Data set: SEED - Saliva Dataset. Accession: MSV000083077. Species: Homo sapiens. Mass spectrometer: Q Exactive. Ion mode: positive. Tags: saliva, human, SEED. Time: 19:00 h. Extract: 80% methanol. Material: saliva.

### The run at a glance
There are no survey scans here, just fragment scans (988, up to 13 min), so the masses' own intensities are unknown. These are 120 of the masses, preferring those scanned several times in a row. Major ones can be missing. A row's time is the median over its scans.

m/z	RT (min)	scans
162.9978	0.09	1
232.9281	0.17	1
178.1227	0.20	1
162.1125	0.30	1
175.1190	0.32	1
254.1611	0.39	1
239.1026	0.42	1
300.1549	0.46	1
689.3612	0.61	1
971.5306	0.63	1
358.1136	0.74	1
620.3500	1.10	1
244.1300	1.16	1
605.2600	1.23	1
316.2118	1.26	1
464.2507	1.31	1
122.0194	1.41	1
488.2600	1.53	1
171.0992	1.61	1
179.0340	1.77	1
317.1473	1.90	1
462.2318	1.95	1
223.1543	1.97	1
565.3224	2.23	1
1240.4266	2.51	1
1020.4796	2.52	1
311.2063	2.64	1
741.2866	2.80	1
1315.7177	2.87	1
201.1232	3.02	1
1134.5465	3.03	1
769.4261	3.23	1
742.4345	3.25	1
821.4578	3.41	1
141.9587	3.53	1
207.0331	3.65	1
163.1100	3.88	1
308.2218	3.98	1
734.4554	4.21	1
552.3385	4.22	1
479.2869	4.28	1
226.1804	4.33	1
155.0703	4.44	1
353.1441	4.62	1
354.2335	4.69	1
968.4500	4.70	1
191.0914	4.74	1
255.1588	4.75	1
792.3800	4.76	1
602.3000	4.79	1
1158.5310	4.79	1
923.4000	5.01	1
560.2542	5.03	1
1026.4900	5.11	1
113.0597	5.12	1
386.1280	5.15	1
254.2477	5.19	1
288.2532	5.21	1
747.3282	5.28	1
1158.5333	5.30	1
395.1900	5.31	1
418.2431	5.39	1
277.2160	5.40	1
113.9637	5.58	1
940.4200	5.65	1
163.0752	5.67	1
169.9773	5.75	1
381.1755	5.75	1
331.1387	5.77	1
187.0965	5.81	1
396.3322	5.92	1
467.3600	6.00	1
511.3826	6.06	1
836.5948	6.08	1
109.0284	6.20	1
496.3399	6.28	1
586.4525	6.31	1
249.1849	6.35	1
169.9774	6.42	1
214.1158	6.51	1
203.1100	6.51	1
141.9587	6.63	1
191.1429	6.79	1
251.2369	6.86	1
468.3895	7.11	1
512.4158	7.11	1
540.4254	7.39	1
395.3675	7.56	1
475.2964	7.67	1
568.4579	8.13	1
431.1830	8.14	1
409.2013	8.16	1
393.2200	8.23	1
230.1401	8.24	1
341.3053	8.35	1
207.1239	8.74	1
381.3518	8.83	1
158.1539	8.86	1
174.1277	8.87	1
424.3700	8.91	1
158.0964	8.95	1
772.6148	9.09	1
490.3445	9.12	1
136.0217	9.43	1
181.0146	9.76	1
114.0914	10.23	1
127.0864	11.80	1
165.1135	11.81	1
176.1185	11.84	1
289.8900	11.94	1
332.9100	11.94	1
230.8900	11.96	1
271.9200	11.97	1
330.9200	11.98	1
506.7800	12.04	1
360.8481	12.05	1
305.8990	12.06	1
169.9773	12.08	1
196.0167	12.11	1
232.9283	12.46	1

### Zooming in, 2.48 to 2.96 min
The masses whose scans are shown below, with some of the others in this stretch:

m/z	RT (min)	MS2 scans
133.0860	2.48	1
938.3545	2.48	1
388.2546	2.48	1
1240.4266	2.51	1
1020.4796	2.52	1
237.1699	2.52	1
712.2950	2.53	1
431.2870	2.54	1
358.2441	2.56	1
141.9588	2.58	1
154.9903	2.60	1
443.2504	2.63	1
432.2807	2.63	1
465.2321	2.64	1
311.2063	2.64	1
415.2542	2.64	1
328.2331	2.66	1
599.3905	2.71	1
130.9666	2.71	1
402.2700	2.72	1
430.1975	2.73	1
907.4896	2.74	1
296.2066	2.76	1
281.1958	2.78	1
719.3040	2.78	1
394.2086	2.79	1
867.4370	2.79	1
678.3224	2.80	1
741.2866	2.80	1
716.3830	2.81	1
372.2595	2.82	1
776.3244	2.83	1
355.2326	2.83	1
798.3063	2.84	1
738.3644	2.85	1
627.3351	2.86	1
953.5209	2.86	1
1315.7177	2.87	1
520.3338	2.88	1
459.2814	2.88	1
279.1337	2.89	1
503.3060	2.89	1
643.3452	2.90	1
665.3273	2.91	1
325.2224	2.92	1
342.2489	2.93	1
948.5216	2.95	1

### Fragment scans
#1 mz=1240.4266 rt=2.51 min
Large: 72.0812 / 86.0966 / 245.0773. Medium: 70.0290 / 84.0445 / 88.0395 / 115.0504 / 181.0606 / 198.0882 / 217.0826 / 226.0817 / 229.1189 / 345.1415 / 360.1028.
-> Low-mass fragments fit 115.0504 C4H7N2O2+, 88.0395 C3H6NO2+, 86.0966 C5H12N+, 84.0445 C4H6NO+, 72.0812 C4H10N+, 70.0290 C3H4NO+. Possible markers: 86.0966 (leucine or isoleucine immonium).

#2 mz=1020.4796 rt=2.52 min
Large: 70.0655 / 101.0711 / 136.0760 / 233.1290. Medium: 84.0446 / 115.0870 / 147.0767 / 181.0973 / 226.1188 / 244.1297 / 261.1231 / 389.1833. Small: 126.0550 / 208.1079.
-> Best ion formula, uncertain: C48H66N11O14+.
Fragment ions:
  70.0655: C4H8N+
  84.0446: C4H6NO+
  101.0711: C4H9N2O+
  115.0870: C5H11N2O+
  126.0550: C6H8NO2+
  136.0760: C8H10NO+
  147.0767: C5H11N2O3+
  181.0973: C9H13N2O2+
  208.1079: C10H14N3O2+
  226.1188: C10H16N3O3+
  233.1290: C13H17N2O2+
  244.1297: C10H18N3O4+
  261.1231: C14H17N2O3+

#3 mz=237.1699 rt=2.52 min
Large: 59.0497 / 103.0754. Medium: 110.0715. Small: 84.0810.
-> Ion C11H25O5+, likely [M+H]+ of C11H24O5; structure open. Likely class: Organooxygen compounds.
Fragment ions:
  59.0497: C3H7O+
  103.0754: C5H11O2+
Possible structures for C11H24O5 [M+H]+ (probability):
  COCCOCCCOCCOCCOC (in silico), p=0.09
  COCCOCCOCC(C)OCCOC (in silico), p=0.06
  1-[1-[2-(2-methoxyethoxy)ethoxy]propan-2-yloxy]propan-2-ol, COCCOCCOCC(C)OCC(C)O, p=0.04
  not listed, p=0.81

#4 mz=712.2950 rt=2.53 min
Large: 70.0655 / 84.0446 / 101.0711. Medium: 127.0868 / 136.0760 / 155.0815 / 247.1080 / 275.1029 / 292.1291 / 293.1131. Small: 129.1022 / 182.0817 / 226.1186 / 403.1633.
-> Best ion formula, uncertain: C39H40F2N5O6+.
Fragment ions:
  70.0655: C4H8N+
  84.0446: C4H6NO+
  101.0711: C4H9N2O+
  127.0868: C6H11N2O+
  129.1022: C6H13N2O+
  155.0815: C7H11N2O2+
  226.1186: C10H16N3O3+
  247.1080: C13H15N2O3+
  275.1029: C14H15N2O4+
  292.1291: C14H18N3O4+
  403.1633: C25H21F2N2O+

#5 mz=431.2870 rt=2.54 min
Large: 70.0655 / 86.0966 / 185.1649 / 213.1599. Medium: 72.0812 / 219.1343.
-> Ion C20H39N4O6+, likely [M+H]+ of C20H38N4O6; structure open. Likely class: Polypeptides.
Fragment ions:
  70.0655: C4H8N+
  72.0812: C4H10N+
  86.0966: C5H12N+
  185.1649: C10H21N2O+
  213.1599: C11H21N2O2+
  219.1343: C9H19N2O4+

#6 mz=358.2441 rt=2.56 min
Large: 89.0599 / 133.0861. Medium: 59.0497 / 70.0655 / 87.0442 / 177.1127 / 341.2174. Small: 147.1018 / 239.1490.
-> Ion C15H36NO8+, likely [M+NH4]+ of C15H32O8; structure open. Likely class: Organooxygen compounds.
Fragment ions:
  59.0497: C3H7O+
  87.0442: C4H7O2+
  89.0599: C4H9O2+
  133.0861: C6H13O3+
  147.1018: C7H15O3+
  177.1127: C8H17O4+
  239.1490: C10H23O6+
  341.2174: C15H33O8+

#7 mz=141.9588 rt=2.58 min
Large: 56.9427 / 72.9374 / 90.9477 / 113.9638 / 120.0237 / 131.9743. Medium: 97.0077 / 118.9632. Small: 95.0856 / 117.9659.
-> Likely inorganic or metal-containing ion.

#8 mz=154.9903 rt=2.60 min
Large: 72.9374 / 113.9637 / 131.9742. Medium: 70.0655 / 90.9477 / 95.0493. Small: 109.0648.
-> Likely inorganic or metal-containing ion.

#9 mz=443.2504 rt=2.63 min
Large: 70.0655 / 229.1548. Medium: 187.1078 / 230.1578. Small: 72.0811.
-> Ion C20H35N4O7+, likely [M+H]+ of C20H34N4O7; structure open.
Fragment ions:
  70.0655: C4H8N+
  72.0811: C4H10N+
  187.1078: C8H15N2O3+
  229.1548: C11H21N2O3+
Possible structures for C20H34N4O7 [M+H]+ (probability):
  CC(C)CC(NC(=O)C1CCCN1C(=O)C(NC(=O)C(N)CC(=O)O)C(C)C)C(=O)O (in silico), p=0.07
  CCC(C)C(NC(=O)C1CCCN1C(=O)C(NC(=O)C(N)CC(=O)O)C(C)C)C(=O)O (in silico), p=0.04
  not listed, p=0.89

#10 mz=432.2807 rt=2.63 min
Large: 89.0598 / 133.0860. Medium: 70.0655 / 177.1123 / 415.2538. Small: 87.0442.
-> Likely Nonaethylene glycol, OCCOCCOCCOCCOCCOCCOCCOCCOCCO (C18H38O10, [M+NH4]+). Likely class: Organooxygen compounds.
Fragment ions:
  87.0442: C4H7O2+
  89.0598: C4H9O2+ (*CCOCCO)
  133.0860: C6H13O3+ (*CCOCCOCCO)
  177.1123: C8H17O4+ (*CCOCCOCCOCCO)
  415.2538: C18H39O10+
Possible structures for C18H38O10 [M+NH4]+ (probability):
  Nonaethylene glycol, OCCOCCOCCOCCOCCOCCOCCOCCOCCO, p=0.88
  not listed, p=0.12

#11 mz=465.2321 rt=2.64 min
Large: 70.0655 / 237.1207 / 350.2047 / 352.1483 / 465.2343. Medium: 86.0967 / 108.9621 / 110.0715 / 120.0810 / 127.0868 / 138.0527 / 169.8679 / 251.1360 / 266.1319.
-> Elutes with scan 9, and the two masses fit one molecule, C20H34N4O7, as [M+H]+ there and [M+Na]+ here. The ion is then C20H34N4NaO7+.
Fragment ions:
  70.0655: C4H8N+
  86.0967: C5H12N+
  110.0715: C5H8N3+
  120.0810: C8H10N+
  127.0868: C6H11N2O+
  138.0527: C5H9NNaO2+
  237.1207: C10H18N2NaO3+
  350.2047: C16H29N3NaO4+
  352.1483: C14H23N3NaO6+
  465.2343: C20H34N4NaO7+ precursor
Possible structures for C20H34N4O7 [M+Na]+ (probability):
  CCC(C)C(NC(=O)C1CCCN1C(=O)C(NC(=O)C(N)CC(=O)O)C(C)C)C(=O)O (in silico), p=0.07
  CC(C)CC(NC(=O)C1CCCN1C(=O)C(NC(=O)C(N)CC(=O)O)C(C)C)C(=O)O (in silico), p=0.05
  not listed, p=0.88

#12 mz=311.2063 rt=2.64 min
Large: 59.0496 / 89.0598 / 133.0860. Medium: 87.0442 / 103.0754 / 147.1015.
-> Ion formula C14H31O7+; adduct and structure open. Likely class: Organooxygen compounds.
Fragment ions:
  59.0496: C3H7O+
  87.0442: C4H7O2+
  89.0598: C4H9O2+
  103.0754: C5H11O2+
  133.0860: C6H13O3+
  147.1015: C7H15O3+

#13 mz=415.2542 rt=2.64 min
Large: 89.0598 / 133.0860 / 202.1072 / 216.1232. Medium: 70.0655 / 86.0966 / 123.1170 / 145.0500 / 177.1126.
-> Appears at about the same time as scan 10, and the two masses fit one molecule, C18H38O10, as [M+NH4]+ there and [M+H]+ here. Without that clue: Low-mass fragments fit 145.0500 C6H9O4+, 133.0860 C6H13O3+, 123.1170 C9H15+, 89.0598 C4H9O2+, 86.0966 C5H12N+, 70.0655 C4H8N+. Possible markers: 133.0860 (polyethylene glycol unit), 89.0598 (polyethylene glycol unit), 70.0655 (proline immonium).

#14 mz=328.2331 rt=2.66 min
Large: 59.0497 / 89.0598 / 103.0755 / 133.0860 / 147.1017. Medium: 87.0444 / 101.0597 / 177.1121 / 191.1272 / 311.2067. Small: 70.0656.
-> Ion C14H34NO7+, likely [M+NH4]+ of C14H30O7; structure open. Likely class: Organooxygen compounds.
Fragment ions:
  59.0497: C3H7O+
  87.0444: C4H7O2+
  89.0598: C4H9O2+
  101.0597: C5H9O2+
  103.0755: C5H11O2+
  133.0860: C6H13O3+
  147.1017: C7H15O3+
  177.1121: C8H17O4+
  311.2067: C14H31O7+
Possible structures for C14H30O7 [M+NH4]+ (probability):
  OCCCOCCOCCOCCOCCOCCCO, p=0.10
  OCCCOCCCOCCOCCOCCOCCO (in silico), p=0.05
  CC(O)COC(C)COCCOCCOCCOCCO (in silico), p=0.04
  not listed, p=0.81

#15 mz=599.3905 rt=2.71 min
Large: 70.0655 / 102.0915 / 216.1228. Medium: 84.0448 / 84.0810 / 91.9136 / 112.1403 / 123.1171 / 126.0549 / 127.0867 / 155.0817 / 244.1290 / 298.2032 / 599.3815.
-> Low-mass fragments fit 155.0817 C7H11N2O2+, 127.0867 C6H11N2O+, 126.0549 C6H8NO2+, 123.1171 C9H15+, 102.0915 C5H12NO+, 84.0810 C5H10N+, 84.0448 C4H6NO+, 70.0655 C4H8N+. Possible markers: 84.0810 (lysine or pipecolate immonium), 70.0655 (proline immonium). Ranked ion formulas (unconfirmed): C31H55N2O9+, score 0.27.

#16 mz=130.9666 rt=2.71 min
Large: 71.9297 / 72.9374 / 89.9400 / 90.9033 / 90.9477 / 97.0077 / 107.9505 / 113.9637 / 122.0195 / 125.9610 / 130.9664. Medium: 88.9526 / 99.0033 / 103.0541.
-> Probably not a sample metabolite as such: iron adduct ion, FeC2H5NO2+.

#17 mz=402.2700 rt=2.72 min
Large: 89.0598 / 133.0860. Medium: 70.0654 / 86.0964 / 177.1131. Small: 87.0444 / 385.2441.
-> Ion C17H40NO9+, likely [M+NH4]+ of C17H36O9; structure open. Likely class: Organooxygen compounds.
Fragment ions:
  87.0444: C4H7O2+
  89.0598: C4H9O2+
  133.0860: C6H13O3+
  177.1131: C8H17O4+
  385.2441: C17H37O9+
Possible structures for C17H36O9 [M+NH4]+ (probability):
  COCCOCCOCCOCCOCCOCCOCCOCCO, p=0.23
  OCCOCCOCCOCCCOCCOCCOCCOCCO (in silico), p=0.06
  OCCOCCOCCCOCCOCCOCCOCCOCCO (in silico), p=0.03
  not listed, p=0.68

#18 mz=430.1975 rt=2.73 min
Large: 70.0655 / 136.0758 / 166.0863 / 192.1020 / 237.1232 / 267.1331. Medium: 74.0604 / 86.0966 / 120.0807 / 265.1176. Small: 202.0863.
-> [M+H]+ of C22H27N3O6; probably Tyr-Thr-Phe, CC(O)C(NC(=O)C(N)Cc1ccc(O)cc1)C(=O)NC(Cc1ccccc1)C(=O)O or a near isomer. Likely class: Carboxylic acids and derivatives.
Fragment ions:
  70.0655: C4H8N+
  74.0604: C3H8NO+
  86.0966: C5H12N+
  120.0807: C8H10N+
  136.0758: C8H10NO+
  166.0863: C9H12NO2+
  192.1020: C11H14NO2+
  202.0863: C12H12NO2+
  237.1232: C12H17N2O3+
  265.1176: C13H17N2O4+

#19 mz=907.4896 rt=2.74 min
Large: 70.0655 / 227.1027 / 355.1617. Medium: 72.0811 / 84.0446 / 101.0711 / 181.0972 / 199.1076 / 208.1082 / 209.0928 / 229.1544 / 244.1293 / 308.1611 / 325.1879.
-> Best ion formula, uncertain: C41H67N10O13+.
Fragment ions:
  70.0655: C4H8N+
  72.0811: C4H10N+
  84.0446: C4H6NO+
  101.0711: C4H9N2O+
  181.0972: C9H13N2O2+
  199.1076: C9H15N2O3+
  208.1082: C10H14N3O2+
  209.0928: C10H13N2O3+
  227.1027: C10H15N2O4+
  229.1544: C11H21N2O3+
  244.1293: C10H18N3O4+

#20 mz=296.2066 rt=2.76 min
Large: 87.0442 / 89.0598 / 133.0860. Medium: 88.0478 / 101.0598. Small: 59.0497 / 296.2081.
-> Best ion formula, uncertain: C13H30NO6+. This scan alone may not settle the call.
Fragment ions:
  59.0497: C3H7O+
  87.0442: C4H7O2+
  89.0598: C4H9O2+
  101.0598: C5H9O2+
  133.0860: C6H13O3+
  296.2081: C13H30NO6+ precursor

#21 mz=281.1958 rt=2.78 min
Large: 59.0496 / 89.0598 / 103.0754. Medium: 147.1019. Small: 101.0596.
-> Ion C13H29O6+, likely [M+H]+ of C13H28O6; structure open. Likely class: Organooxygen compounds.
Fragment ions:
  59.0496: C3H7O+
  89.0598: C4H9O2+
  101.0596: C5H9O2+
  103.0754: C5H11O2+
  147.1019: C7H15O3+

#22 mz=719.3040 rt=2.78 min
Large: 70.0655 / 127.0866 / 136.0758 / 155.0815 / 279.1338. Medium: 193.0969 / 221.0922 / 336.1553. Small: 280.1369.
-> Ion formula C36H43N6O10+; adduct and structure open. Likely class: Polypeptides.
Fragment ions:
  70.0655: C4H8N+
  127.0866: C6H11N2O+
  136.0758: C8H10NO+
  155.0815: C7H11N2O2+
  193.0969: C10H13N2O2+
  221.0922: C11H13N2O3+
  279.1338: C14H19N2O4+
  336.1553: C16H22N3O5+

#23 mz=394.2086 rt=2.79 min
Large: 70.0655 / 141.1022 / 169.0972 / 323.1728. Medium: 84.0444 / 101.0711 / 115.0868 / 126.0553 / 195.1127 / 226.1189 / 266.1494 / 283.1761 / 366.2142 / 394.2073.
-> Ion C18H28N5O5+, likely [M+H]+ of C18H27N5O5; structure open. Likely class: Carboxylic acids and derivatives.
Fragment ions:
  70.0655: C4H8N+
  84.0444: C4H6NO+
  101.0711: C4H9N2O+
  115.0868: C5H11N2O+
  126.0553: C6H8NO2+
  141.1022: C7H13N2O+
  169.0972: C8H13N2O2+
  195.1127: C10H15N2O2+
  226.1189: C10H16N3O3+
  266.1494: C13H20N3O3+
  283.1761: C13H23N4O3+
  366.2142: C17H28N5O4+
  394.2073: C18H28N5O5+ precursor

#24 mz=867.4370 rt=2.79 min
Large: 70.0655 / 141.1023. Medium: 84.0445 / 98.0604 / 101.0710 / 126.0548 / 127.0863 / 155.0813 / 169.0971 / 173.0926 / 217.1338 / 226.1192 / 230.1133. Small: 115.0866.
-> Best ion formula, uncertain: C41H59N10O11+. Likely class: Polypeptides.
Fragment ions:
  70.0655: C4H8N+
  84.0445: C4H6NO+
  98.0604: C5H8NO+
  101.0710: C4H9N2O+
  115.0866: C5H11N2O+
  126.0548: C6H8NO2+
  127.0863: C6H11N2O+
  141.1023: C7H13N2O+
  155.0813: C7H11N2O2+
  169.0971: C8H13N2O2+
  173.0926: C7H13N2O3+
  217.1338: C13H17N2O+
  226.1192: C10H16N3O3+
  230.1133: C9H16N3O4+

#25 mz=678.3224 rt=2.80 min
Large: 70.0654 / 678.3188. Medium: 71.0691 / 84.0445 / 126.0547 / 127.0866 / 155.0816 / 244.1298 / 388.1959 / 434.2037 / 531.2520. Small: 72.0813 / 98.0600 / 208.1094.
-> Ion C32H45N7NaO8+, likely [M+Na]+ of C32H45N7O8; structure open.
Fragment ions:
  70.0654: C4H8N+
  72.0813: C4H10N+
  84.0445: C4H6NO+
  98.0600: C5H8NO+
  126.0547: C6H8NO2+
  127.0866: C6H11N2O+
  155.0816: C7H11N2O2+
  208.1094: C13H15NNa+
  434.2037: C20H28N5O6+
  678.3188: C32H45N7NaO8+ precursor

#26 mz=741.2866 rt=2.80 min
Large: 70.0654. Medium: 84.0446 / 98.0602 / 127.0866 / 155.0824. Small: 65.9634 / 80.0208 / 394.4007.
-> Ion C36H42N6NaO10+, likely [M+Na]+ of C36H42N6O10; structure open. Likely class: Polypeptides. This ion alone may not settle the call.
Fragment ions:
  70.0654: C4H8N+
  84.0446: C4H6NO+
  98.0602: C5H8NO+
  127.0866: C6H11N2O+

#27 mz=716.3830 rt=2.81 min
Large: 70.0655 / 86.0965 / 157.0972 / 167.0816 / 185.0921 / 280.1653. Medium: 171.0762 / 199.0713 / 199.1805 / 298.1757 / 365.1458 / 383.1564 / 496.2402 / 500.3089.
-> Ion C31H54N7O12+, likely [M+H]+ of C31H53N7O12; structure open. Likely class: Polypeptides.
Fragment ions:
  70.0655: C4H8N+
  86.0965: C5H12N+
  157.0972: C7H13N2O2+
  167.0816: C8H11N2O2+
  171.0762: C7H11N2O3+
  185.0921: C8H13N2O3+
  199.0713: C8H11N2O4+
  199.1805: C11H23N2O+
  280.1653: C14H22N3O3+
  298.1757: C14H24N3O4+
  500.3089: C23H42N5O7+

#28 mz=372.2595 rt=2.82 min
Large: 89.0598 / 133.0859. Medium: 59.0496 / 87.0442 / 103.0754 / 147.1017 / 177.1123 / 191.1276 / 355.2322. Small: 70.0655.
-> Ion C16H38NO8+, likely [M+NH4]+ of C16H34O8; structure open. Likely class: Organooxygen compounds.
Fragment ions:
  59.0496: C3H7O+
  87.0442: C4H7O2+
  89.0598: C4H9O2+
  103.0754: C5H11O2+
  133.0859: C6H13O3+
  147.1017: C7H15O3+
  177.1123: C8H17O4+
  191.1276: C9H19O4+
  355.2322: C16H35O8+
Possible structures for C16H34O8 [M+NH4]+ (probability):
  COCCOCCOCCOCCOCCOCCOCCOC, p=0.08
  CC(O)COC(C)COCCOCCOCCOCCOCCO (in silico), p=0.06
  OCCCOCCOCCOCCOCCOCCOCCCO, p=0.04
  not listed, p=0.82

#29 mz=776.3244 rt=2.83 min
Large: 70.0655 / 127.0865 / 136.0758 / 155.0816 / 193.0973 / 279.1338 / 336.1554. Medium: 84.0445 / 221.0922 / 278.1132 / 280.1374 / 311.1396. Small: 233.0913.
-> Ion formula C38H46N7O11+; adduct and structure open. Likely class: Polypeptides.
Fragment ions:
  70.0655: C4H8N+
  84.0445: C4H6NO+
  127.0865: C6H11N2O+
  136.0758: C8H10NO+
  155.0816: C7H11N2O2+
  193.0973: C10H13N2O2+
  221.0922: C11H13N2O3+
  278.1132: C13H16N3O4+
  279.1338: C14H19N2O4+
  311.1396: C18H19N2O3+
  336.1554: C16H22N3O5+

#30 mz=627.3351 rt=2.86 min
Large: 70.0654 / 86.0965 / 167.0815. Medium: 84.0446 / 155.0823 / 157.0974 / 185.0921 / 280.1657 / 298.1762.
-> Ion formula C28H47N6O10+; adduct and structure open. Likely class: Carboxylic acids and derivatives.
Fragment ions:
  70.0654: C4H8N+
  84.0446: C4H6NO+
  86.0965: C5H12N+
  155.0823: C7H11N2O2+
  157.0974: C7H13N2O2+
  167.0815: C8H11N2O2+
  185.0921: C8H13N2O3+
  280.1657: C14H22N3O3+
  298.1762: C14H24N3O4+

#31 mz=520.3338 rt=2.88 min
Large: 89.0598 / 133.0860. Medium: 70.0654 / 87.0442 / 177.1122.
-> Ion formula C22H50NO12+; adduct and structure open. Likely class: Organooxygen compounds.
Fragment ions:
  87.0442: C4H7O2+
  89.0598: C4H9O2+
  133.0860: C6H13O3+
  177.1122: C8H17O4+

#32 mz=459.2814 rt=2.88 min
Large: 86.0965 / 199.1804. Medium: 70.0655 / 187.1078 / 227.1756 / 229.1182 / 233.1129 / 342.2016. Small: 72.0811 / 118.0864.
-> Ion C21H39N4O7+, likely [M+H]+ of C21H38N4O7; structure open.
Fragment ions:
  70.0655: C4H8N+
  72.0811: C4H10N+
  86.0965: C5H12N+
  118.0864: C5H12NO2+
  187.1078: C8H15N2O3+
  199.1804: C11H23N2O+
  227.1756: C12H23N2O2+
  229.1182: C10H17N2O4+
  233.1129: C9H17N2O5+
  342.2016: C16H28N3O5+

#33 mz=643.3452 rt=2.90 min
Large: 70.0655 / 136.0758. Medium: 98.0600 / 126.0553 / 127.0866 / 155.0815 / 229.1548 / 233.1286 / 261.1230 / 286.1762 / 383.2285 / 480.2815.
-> Ion C32H47N6O8+, likely [M+H]+ of C32H46N6O8; structure open. Likely class: Polypeptides.
Fragment ions:
  70.0655: C4H8N+
  98.0600: C5H8NO+
  126.0553: C6H8NO2+
  127.0866: C6H11N2O+
  136.0758: C8H10NO+
  155.0815: C7H11N2O2+
  229.1548: C11H21N2O3+
  233.1286: C13H17N2O2+
  261.1230: C14H17N2O3+
  286.1762: C13H24N3O4+
  383.2285: C18H31N4O5+
  480.2815: C23H38N5O6+
Possible structures for C32H46N6O8 [M+H]+ (probability):
  CCC(C)C(NC(=O)C1CCCN1C(=O)CNC(=O)C1CCCN1C(=O)C1CCCN1C(=O)C(N)Cc1ccc(O)cc1)C(=O)O (in silico), p=0.09
  CC(C)CC(NC(=O)C1CCCN1C(=O)CNC(=O)C1CCCN1C(=O)C1CCCN1C(=O)C(N)Cc1ccc(O)cc1)C(=O)O (in silico), p=0.07
  not listed, p=0.84

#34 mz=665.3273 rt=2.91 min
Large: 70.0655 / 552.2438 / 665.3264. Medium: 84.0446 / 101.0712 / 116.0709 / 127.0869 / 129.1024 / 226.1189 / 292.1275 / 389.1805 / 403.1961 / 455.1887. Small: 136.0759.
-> Comes out with scan 33, and the two masses fit one molecule, C32H46N6O8, as [M+H]+ there and [M+Na]+ here. The ion is then C32H46N6NaO8+.
Fragment ions:
  70.0655: C4H8N+
  84.0446: C4H6NO+
  101.0712: C4H9N2O+
  116.0709: C5H10NO2+
  127.0869: C6H11N2O+
  129.1024: C6H13N2O+
  136.0759: C8H10NO+
  226.1189: C10H16N3O3+
  292.1275: C12H19N3NaO4+
  389.1805: C17H26N4NaO5+
  403.1961: C18H28N4NaO5+
  455.1887: C18H27N6O8+
  552.2438: C26H35N5NaO7+
  665.3264: C32H46N6NaO8+ precursor
Possible structures for C32H46N6O8 [M+Na]+ (probability):
  CCC(C)C(NC(=O)C1CCCN1C(=O)CNC(=O)C1CCCN1C(=O)C1CCCN1C(=O)C(N)Cc1ccc(O)cc1)C(=O)O (in silico), p=0.09
  CC(C)CC(NC(=O)C1CCCN1C(=O)CNC(=O)C1CCCN1C(=O)C1CCCN1C(=O)C(N)Cc1ccc(O)cc1)C(=O)O (in silico), p=0.05
  not listed, p=0.86

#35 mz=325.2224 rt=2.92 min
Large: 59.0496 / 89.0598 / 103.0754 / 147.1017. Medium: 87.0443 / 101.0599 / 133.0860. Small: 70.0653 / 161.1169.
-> Ion C15H33O7+, likely [M+H]+ of C15H32O7; structure open. Likely class: Organooxygen compounds.
Fragment ions:
  59.0496: C3H7O+
  87.0443: C4H7O2+
  89.0598: C4H9O2+
  101.0599: C5H9O2+
  103.0754: C5H11O2+
  133.0860: C6H13O3+
  147.1017: C7H15O3+
  161.1169: C8H17O3+
Possible structures for C15H32O7 [M+H]+ (probability):
  OCCCOCCCOCCCOCCOCCOCCO (in silico), p=0.06
  CCOCCOCCOCCOCCOCCOCCOC, p=0.05
  COCCOCCCOCCOCCOCCOCCOC (in silico), p=0.03
  not listed, p=0.86

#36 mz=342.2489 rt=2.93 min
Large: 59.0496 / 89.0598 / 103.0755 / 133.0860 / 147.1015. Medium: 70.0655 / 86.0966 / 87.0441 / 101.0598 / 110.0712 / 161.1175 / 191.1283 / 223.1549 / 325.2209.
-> Appears at about the same time as scan 35, and the two masses fit one molecule, C15H32O7, as [M+H]+ there and [M+NH4]+ here. That would make the ion C15H36NO7+.
Fragment ions:
  59.0496: C3H7O+
  87.0441: C4H7O2+
  89.0598: C4H9O2+
  101.0598: C5H9O2+
  103.0755: C5H11O2+
  133.0860: C6H13O3+
  147.1015: C7H15O3+
  161.1175: C8H17O3+
  223.1549: C10H23O5+
Possible structures for C15H32O7 [M+NH4]+ (probability):
  CCOCCOCCOCCOCCOCCOCCOC, p=0.11
  COCCOCCCOCCOCCOCCOCCOC (in silico), p=0.08
  OCCCOCCCOCCCOCCOCCOCCO (in silico), p=0.03
  not listed, p=0.78

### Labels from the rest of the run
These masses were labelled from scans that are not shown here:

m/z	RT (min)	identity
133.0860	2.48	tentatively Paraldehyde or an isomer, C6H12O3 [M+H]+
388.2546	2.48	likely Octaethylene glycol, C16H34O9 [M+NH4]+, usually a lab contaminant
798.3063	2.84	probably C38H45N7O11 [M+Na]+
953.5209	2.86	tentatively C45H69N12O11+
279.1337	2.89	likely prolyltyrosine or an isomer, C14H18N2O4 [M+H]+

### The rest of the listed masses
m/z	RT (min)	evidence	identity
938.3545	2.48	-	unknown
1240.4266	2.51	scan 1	unknown
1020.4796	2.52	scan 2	tentatively C48H66N11O14+
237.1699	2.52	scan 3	probably C11H24O5 [M+H]+
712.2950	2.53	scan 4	tentatively C39H40F2N5O6+
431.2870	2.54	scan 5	probably C20H38N4O6 [M+H]+
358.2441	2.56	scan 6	probably C15H32O8 [M+NH4]+
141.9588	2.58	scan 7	probably an inorganic or metal-containing ion
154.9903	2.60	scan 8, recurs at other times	probably an inorganic or metal-containing ion (perhaps background, or a peak's tail)
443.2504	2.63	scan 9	probably C20H34N4O7 [M+H]+
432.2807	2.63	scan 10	likely Nonaethylene glycol, C18H38O10 [M+NH4]+, usually a lab contaminant
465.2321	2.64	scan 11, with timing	probably [M+Na]+ of the molecule that gives 443.2504 (C20H34N4O7)
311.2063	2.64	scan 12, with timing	probably [M+H]+ of the molecule that gives 328.2331 (C14H30O7)
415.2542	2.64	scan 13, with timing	probably [M+H]+ of the molecule that gives 432.2807 (likely Nonaethylene glycol), usually a lab contaminant
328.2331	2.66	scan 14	probably C14H30O7 [M+NH4]+
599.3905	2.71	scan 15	unknown
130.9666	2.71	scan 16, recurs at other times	probably an iron adduct ion (perhaps background, or a peak's tail)
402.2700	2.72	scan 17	probably C17H36O9 [M+NH4]+
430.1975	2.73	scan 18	likely Tyr-Thr-Phe or an isomer, C22H27N3O6 [M+H]+
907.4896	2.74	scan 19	tentatively C41H67N10O13+
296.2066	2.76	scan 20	tentatively C13H30NO6+
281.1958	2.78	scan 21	probably C13H28O6 [M+H]+
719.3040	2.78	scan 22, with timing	probably [M+H]+ of the molecule that gives 741.2866 (C36H42N6O10)
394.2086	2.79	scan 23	probably C18H27N5O5 [M+H]+
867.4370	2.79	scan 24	tentatively C41H59N10O11+
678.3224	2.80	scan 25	probably C32H45N7O8 [M+Na]+
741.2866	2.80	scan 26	probably C36H42N6O10 [M+Na]+
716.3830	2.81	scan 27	probably C31H53N7O12 [M+H]+
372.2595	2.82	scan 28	probably C16H34O8 [M+NH4]+
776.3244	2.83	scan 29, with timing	probably [M+H]+ of the molecule that gives 798.3063 (C38H45N7O11)
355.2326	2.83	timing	probably [M+H]+ of the molecule that gives 372.2595 (C16H34O8)
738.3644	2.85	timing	probably [M+Na]+ of the molecule that gives 716.3830 (C31H53N7O12)
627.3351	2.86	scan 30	C28H47N6O10+
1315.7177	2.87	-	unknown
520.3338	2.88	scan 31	C22H50NO12+, in a PEG-type series, so probably a contaminant
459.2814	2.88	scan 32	probably C21H38N4O7 [M+H]+
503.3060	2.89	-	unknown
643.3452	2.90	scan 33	probably C32H46N6O8 [M+H]+
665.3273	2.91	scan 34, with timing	probably [M+Na]+ of the molecule that gives 643.3452 (C32H46N6O8)
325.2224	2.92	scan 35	probably C15H32O7 [M+H]+
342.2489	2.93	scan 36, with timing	probably [M+NH4]+ of the molecule that gives 325.2224 (C15H32O7)
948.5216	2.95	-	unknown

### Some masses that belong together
- At 2.63 min, 2 masses probably come from one molecule, C20H34N4O7: 443.2504 [M+H]+ and 465.2321 [M+Na]+.
- At 2.63 min, 2 masses probably come from one molecule, likely Nonaethylene glycol (C18H38O10), usually a lab contaminant: 432.2807 [M+NH4]+ and 415.2542 [M+H]+.
- At 2.66 min, 2 masses probably come from one molecule, C14H30O7: 328.2331 [M+NH4]+ and 311.2063 [M+H]+.
- At 2.80 min, 2 masses probably come from one molecule, C36H42N6O10: 741.2866 [M+Na]+ and 719.3040 [M+H]+.
- At 2.81 min, 2 masses probably come from one molecule, C31H53N7O12: 716.3830 [M+H]+ and 738.3644 [M+Na]+.
- At 2.82 min, 2 masses probably come from one molecule, C16H34O8: 372.2595 [M+NH4]+ and 355.2326 [M+H]+.
- At 2.84 min, 2 masses probably come from one molecule, C38H45N7O11: 798.3063 [M+Na]+ and 776.3244 [M+H]+.
- At 2.90 min, 2 masses probably come from one molecule, C32H46N6O8: 643.3452 [M+H]+ and 665.3273 [M+Na]+.
- At 2.92 min, 2 masses probably come from one molecule, C15H32O7: 325.2224 [M+H]+ and 342.2489 [M+NH4]+.